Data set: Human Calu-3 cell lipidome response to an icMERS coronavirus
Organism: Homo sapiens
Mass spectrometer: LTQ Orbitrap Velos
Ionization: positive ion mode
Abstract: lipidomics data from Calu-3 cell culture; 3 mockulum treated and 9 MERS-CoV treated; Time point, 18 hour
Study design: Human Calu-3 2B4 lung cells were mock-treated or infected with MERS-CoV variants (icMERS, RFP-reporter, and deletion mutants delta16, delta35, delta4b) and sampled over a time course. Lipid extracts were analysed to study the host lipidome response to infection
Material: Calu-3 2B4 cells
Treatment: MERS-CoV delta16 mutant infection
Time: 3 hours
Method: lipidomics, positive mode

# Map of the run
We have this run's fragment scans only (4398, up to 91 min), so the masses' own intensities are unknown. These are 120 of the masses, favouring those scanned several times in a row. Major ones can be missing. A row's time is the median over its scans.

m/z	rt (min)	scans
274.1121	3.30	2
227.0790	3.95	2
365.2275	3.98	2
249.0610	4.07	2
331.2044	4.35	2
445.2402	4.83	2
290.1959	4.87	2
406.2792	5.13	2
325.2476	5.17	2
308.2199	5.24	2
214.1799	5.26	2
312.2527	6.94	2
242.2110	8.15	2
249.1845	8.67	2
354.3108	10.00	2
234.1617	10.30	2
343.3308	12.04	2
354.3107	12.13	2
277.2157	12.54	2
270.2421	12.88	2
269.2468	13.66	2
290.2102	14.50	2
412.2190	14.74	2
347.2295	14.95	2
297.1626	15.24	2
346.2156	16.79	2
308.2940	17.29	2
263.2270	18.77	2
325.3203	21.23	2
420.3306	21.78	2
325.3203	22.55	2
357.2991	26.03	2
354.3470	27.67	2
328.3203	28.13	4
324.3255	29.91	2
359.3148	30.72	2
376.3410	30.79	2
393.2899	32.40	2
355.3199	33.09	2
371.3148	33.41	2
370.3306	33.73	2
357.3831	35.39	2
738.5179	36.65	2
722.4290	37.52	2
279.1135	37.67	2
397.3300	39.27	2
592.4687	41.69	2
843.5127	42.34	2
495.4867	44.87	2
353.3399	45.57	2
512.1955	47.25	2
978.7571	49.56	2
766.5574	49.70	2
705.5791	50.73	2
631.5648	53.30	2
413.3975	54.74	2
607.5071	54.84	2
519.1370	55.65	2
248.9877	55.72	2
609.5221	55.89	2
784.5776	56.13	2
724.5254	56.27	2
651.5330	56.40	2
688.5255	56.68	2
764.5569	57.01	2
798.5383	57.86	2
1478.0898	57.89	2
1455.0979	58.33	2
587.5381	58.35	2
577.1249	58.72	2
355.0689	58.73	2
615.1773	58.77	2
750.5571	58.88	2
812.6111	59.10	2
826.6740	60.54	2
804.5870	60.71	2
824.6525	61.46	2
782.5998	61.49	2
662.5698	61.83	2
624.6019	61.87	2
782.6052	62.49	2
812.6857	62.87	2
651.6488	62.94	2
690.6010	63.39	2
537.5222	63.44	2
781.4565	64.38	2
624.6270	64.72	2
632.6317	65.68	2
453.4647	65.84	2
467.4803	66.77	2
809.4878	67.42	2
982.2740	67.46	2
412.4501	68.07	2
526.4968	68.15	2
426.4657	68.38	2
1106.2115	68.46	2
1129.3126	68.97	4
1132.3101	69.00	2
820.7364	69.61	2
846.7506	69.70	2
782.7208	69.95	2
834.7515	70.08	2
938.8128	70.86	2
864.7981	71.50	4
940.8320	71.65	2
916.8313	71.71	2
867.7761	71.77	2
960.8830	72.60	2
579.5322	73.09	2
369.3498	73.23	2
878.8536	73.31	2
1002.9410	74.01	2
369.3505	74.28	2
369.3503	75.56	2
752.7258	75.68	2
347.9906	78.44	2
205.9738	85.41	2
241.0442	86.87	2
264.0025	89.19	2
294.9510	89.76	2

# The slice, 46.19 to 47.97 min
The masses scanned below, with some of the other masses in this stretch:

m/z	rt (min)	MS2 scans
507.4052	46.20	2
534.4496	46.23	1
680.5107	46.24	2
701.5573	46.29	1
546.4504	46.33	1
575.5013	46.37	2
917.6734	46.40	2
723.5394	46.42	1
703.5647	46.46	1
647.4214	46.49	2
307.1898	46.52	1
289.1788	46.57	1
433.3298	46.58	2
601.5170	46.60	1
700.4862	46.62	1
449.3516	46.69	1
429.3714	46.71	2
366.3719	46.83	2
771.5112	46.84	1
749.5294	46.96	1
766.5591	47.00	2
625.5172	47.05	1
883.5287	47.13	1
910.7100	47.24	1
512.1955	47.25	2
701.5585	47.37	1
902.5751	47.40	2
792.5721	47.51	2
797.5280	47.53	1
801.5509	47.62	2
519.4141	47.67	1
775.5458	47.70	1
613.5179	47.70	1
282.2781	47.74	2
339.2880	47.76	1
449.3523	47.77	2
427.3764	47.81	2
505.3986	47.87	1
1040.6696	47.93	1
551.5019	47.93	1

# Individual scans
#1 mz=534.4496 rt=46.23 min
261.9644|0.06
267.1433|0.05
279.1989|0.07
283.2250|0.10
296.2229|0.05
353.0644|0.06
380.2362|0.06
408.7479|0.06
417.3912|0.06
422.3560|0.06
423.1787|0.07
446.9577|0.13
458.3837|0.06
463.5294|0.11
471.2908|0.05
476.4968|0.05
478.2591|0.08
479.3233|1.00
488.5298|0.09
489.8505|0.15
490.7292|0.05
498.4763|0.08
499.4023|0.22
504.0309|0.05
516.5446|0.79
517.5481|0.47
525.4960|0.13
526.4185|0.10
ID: The ion is C33H60NO4+. This scan alone may not settle the call. Some main peaks are unassigned, so the spectrum may be mixed.

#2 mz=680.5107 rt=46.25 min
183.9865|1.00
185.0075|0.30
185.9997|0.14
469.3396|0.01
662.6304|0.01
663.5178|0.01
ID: Ranked ion formulas (unconfirmed): C36H76NO6P2+ 0.09. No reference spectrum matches.

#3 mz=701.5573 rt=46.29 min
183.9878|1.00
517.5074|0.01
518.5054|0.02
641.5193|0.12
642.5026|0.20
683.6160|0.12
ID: The ion is C39H78N2O6P+. This ion alone may not settle the call.

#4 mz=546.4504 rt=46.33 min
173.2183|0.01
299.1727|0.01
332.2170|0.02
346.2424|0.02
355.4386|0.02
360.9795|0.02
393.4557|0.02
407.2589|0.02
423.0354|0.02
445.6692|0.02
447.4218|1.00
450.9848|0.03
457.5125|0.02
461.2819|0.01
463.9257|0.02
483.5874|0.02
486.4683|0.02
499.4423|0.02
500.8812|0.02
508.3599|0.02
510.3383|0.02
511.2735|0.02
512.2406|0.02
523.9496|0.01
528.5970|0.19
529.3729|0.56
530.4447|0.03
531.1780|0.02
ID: Tentative composition C34H60NO4+. This scan alone may not settle the call.

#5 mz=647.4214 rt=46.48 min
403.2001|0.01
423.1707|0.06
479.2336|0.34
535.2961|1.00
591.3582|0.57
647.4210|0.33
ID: Mass differences fit C4H8 to 591.3582. Ranked ion formulas (unconfirmed): C30H63O14+ 0.15. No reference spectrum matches.

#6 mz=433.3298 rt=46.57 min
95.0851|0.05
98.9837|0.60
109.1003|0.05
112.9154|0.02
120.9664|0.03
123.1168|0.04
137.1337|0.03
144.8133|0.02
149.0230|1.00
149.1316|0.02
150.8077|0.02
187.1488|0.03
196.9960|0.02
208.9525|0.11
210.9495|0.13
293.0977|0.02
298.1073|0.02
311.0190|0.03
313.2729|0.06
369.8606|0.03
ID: Tentative composition C27H45O4+. Confidence 0.58.
Structure candidates for C27H44O4 [M+H]+, most likely first: 0.16 2-O-decyl 1-O-nonyl benzene-1,2-dicarboxylate, CCCCCCCCCCOC(=O)c1ccccc1C(=O)OCCCCCCCCC | 0.84 other
Annotated peaks: 95.0851 C7H11+ | 109.1003 C8H13+ | 123.1168 C9H15+ | 149.0230 C8H5O3+ | 313.2729 C19H37O3+ (C8H8O lost)

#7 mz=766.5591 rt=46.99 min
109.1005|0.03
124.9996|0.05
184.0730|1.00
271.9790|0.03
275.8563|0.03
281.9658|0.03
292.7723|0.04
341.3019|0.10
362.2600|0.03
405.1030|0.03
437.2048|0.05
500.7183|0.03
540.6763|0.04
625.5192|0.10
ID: Tentative composition C40H81NO10P+. This scan alone may not settle the call. Confidence 0.68.
Annotated peaks: 124.9996 C2H6O4P+ | 184.0730 C5H15NO4P+

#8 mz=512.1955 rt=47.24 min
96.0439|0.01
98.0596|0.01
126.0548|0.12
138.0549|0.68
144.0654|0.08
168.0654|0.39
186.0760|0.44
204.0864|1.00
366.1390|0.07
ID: Tentatively globo-H, CC(=O)NC1C(O)OC(CO)C(O)C1OC1OC(CO)C(O)C(O)C1OC1OC(C)C(O)C(O)C1O or a related isomer (C20H35NO15, [M+H-H2O]+). Confidence 0.52.
Structure candidates for C20H35NO15 [M+H-H2O]+, most likely first: 0.31 globo-H, CC(=O)NC1C(O)OC(CO)C(O)C1OC1OC(CO)C(O)C(O)C1OC1OC(C)C(O)C(O)C1O | 0.08 Glycan Le-X Trisaccharide, CC(=O)NC1C(O)OC(CO)C(OC2OC(CO)C(O)C(O)C2O)C1OC1OC(C)C(O)C(O)C1O | 0.06 Glycan Le-A Trisaccharide, CC(=O)NC1C(O)OC(CO)C(OC2OC(C)C(O)C(O)C2O)C1OC1OC(CO)C(O)C(O)C1O | 0.55 other
Annotated peaks: 126.0548 C6H8NO2+ | 138.0549 C7H8NO2+ | 144.0654 C6H10NO3+ | 168.0654 C8H10NO3+ | 186.0760 C8H12NO4+ | 204.0864 C8H14NO5+ | 366.1390 C14H24NO10+ (C6H10O4 lost)

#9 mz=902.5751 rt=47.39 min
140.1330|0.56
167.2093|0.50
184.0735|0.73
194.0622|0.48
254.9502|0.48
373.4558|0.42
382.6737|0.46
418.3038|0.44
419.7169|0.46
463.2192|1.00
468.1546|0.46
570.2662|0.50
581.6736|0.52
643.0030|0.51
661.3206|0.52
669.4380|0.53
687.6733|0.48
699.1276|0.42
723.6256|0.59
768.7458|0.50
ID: Tentative composition C47H85NO13P+. This scan alone may not settle the call.

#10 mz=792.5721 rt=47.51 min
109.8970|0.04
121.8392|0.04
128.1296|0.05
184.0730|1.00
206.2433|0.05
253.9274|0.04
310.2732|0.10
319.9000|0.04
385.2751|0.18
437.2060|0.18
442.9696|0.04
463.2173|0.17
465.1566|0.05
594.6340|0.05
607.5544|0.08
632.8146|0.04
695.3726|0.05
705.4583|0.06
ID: Probably PS 36:0, C42H82NO10P, as [M+H]+. This scan alone may not settle the call. Confidence 0.82.
Annotated peaks: 184.0730 C5H15NO4P+ | 310.2732 C19H36NO2+

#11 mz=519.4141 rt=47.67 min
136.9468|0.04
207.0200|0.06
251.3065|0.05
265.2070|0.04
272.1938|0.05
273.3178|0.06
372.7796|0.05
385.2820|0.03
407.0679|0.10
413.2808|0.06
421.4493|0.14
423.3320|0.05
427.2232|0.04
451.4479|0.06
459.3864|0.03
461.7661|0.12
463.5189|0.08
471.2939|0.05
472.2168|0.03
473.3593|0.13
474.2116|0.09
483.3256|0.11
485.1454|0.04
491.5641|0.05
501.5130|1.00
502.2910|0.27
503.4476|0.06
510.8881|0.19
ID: Tentative composition C31H55N2O4+. This scan alone may not settle the call.

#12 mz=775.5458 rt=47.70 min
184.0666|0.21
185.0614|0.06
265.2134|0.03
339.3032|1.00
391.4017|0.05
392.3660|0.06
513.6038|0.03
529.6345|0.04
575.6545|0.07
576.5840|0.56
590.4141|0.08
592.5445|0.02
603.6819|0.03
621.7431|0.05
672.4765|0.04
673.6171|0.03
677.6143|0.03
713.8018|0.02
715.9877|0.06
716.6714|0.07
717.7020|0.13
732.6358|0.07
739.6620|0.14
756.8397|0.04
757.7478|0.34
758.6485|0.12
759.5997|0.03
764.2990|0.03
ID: Tentative composition C42H80O10P+. This scan alone may not settle the call. Confidence 0.72.
Annotated peaks: 339.3032 C25H39+

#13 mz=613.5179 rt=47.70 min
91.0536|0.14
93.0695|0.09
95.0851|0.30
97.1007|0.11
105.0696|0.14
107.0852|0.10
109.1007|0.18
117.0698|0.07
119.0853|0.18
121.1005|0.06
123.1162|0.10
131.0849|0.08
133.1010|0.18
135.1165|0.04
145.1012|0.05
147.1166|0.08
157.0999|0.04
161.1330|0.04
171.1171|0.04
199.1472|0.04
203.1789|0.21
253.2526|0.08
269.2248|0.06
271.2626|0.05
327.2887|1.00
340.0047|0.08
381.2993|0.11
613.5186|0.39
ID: Tentative composition C40H69O4+.
Annotated peaks: 91.0536 C7H7+ | 93.0695 C7H9+ | 95.0851 C7H11+ | 97.1007 C7H13+ | 105.0696 C8H9+ | 107.0852 C8H11+ | 109.1007 C8H13+ | 117.0698 C9H9+ | 119.0853 C9H11+ | 121.1005 C9H13+ | 123.1162 C9H15+ | 131.0849 C10H11+ | 133.1010 C10H13+ | 145.1012 C11H13+ | 147.1166 C11H15+ | 157.0999 C12H13+ | 171.1171 C13H15+ | 199.1472 C15H19+ | 203.1789 C15H23+ | 253.2526 C17H33O+ | 269.2248 C20H29+ | 271.2626 C17H35O2+ | 327.2887 C20H39O3+ | 381.2993 C23H41O4+ | 613.5186 C40H69O4+ (precursor)

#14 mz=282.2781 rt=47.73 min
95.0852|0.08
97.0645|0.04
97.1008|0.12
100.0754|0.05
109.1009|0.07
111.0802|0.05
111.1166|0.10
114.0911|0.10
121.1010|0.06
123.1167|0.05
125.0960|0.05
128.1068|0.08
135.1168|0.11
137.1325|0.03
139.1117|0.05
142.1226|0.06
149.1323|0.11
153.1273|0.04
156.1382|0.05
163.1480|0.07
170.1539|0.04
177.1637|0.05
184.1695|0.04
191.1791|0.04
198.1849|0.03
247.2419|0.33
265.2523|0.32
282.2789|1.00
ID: Tentatively the lipid FA 18:1 amide (C18H35NO, [M+H]+). Confidence 0.61.
Annotated peaks: 95.0852 C7H11+ (C11H25NO lost) | 97.0645 C6H9O+ (C12H27N lost) | 97.1008 C7H13+ (C11H23NO lost) | 100.0754 C5H10NO+ (C13H26 lost) | 109.1009 C8H13+ (C10H23NO lost) | 111.0802 C7H11O+ (C11H25N lost) | 111.1166 C8H15+ (C10H21NO lost) | 114.0911 C6H12NO+ (C12H24 lost) | 121.1010 C9H13+ | 123.1167 C9H15+ (C9H21NO lost) | 125.0960 C8H13O+ (C10H23N lost) | 128.1068 C7H14NO+ (C11H22 lost) | 135.1168 C10H15+ | 137.1325 C10H17+ (C8H19NO lost) | 139.1117 C9H15O+ (C9H21N lost) | 142.1226 C8H16NO+ (C10H20 lost) | 149.1323 C11H17+ | 153.1273 C10H17O+ (C8H19N lost) | 156.1382 C9H18NO+ (C9H18 lost) | 170.1539 C10H20NO+ (C8H16 lost) | 184.1695 C11H22NO+ (C7H14 lost) | 198.1849 C12H24NO+ (C6H12 lost) | 247.2419 C18H31+ (H2O + NH3 lost) | 265.2523 C18H33O+ (NH3 lost) | 282.2789 C18H36NO+ (precursor)

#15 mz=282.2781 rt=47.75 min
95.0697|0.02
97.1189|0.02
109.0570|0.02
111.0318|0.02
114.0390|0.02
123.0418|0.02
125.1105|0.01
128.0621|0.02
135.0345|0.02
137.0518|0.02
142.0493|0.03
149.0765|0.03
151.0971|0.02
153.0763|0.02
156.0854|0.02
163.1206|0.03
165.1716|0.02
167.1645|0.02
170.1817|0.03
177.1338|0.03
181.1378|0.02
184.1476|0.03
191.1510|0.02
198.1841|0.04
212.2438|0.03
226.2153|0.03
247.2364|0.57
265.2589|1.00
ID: Tentative composition C18H36NO+. Some main peaks are unassigned, so the spectrum may be mixed.

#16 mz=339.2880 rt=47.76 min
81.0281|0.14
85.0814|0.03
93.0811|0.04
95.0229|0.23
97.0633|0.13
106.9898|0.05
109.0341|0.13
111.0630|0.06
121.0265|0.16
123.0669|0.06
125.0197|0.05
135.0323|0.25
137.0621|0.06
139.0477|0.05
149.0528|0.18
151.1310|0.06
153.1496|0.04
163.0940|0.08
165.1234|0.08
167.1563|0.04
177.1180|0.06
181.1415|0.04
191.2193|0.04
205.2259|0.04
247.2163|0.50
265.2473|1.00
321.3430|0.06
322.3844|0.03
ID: Tentative composition C21H39O3+. This scan alone may not settle the call.

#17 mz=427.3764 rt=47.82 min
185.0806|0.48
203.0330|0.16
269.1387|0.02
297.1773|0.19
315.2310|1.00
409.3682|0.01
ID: The ion is C26H51O4+. This scan alone may not settle the call. Some main peaks are unassigned, so the spectrum may be mixed.

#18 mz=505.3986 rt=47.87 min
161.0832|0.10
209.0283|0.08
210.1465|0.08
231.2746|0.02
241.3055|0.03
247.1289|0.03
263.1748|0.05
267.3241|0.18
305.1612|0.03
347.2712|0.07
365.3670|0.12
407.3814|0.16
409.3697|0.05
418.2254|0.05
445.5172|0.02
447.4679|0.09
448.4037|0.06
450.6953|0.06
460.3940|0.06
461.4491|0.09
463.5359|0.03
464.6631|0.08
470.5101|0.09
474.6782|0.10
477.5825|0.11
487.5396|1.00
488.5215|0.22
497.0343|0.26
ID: Tentative composition C30H53N2O4+. This scan alone may not settle the call.

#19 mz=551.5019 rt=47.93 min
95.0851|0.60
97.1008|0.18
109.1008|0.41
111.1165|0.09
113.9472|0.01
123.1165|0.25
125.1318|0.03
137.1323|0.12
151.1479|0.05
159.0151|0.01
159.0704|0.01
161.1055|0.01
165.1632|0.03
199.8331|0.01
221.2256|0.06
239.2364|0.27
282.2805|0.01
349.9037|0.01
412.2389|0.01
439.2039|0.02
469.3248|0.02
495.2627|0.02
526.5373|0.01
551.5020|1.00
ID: The ion is C35H67O4+. Confidence 1.00. Class: Glycerolipids.
Annotated peaks: 95.0851 C7H11+ | 97.1008 C7H13+ | 109.1008 C8H13+ | 111.1165 C8H15+ | 123.1165 C9H15+ | 125.1318 C9H17+ | 137.1323 C10H17+ | 151.1479 C11H19+ | 165.1632 C12H21+ | 221.2256 C16H29+ | 239.2364 C16H31O+ | 551.5020 C35H67O4+ (precursor)

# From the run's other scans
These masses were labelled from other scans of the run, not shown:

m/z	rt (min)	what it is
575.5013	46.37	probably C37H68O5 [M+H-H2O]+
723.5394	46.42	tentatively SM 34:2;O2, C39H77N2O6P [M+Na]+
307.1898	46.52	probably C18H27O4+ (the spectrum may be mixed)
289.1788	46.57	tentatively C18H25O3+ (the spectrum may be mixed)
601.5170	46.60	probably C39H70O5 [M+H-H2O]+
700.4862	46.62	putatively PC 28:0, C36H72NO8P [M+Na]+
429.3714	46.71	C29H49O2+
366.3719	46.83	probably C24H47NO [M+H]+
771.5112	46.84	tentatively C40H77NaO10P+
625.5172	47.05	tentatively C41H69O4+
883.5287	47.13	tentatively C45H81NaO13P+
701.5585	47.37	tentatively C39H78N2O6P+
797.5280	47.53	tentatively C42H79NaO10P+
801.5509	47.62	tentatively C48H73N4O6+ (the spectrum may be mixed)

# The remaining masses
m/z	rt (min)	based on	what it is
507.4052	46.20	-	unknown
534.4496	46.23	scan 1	probably C33H60NO4+ (the spectrum may be mixed)
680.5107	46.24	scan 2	unknown
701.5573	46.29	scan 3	probably C39H78N2O6P+
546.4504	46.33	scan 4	tentatively C34H60NO4+
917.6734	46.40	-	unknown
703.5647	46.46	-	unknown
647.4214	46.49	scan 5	unknown
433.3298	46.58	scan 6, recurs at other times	tentatively C27H45O4+ (perhaps background, or a peak's tail)
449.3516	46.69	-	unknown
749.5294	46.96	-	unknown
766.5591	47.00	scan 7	tentatively C40H81NO10P+
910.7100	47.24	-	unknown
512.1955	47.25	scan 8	tentatively globo-H or an isomer, C20H35NO15 [M+H-H2O]+
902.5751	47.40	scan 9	tentatively C47H85NO13P+
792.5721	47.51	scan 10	likely PS 36:0, C42H82NO10P [M+H]+
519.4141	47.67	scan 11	tentatively C31H55N2O4+
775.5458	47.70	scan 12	tentatively C42H80O10P+
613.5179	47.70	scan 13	tentatively C40H69O4+
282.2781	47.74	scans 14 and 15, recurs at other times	tentatively FA 18:1 amide, C18H35NO [M+H]+, usually a lab contaminant (perhaps background, or a peak's tail)
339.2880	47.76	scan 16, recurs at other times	tentatively C21H39O3+ (perhaps background, or a peak's tail)
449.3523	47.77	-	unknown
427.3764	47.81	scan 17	probably C26H51O4+ (the spectrum may be mixed)
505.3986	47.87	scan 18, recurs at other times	tentatively C30H53N2O4+ (perhaps background, or a peak's tail)
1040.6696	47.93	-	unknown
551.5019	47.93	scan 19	C35H67O4+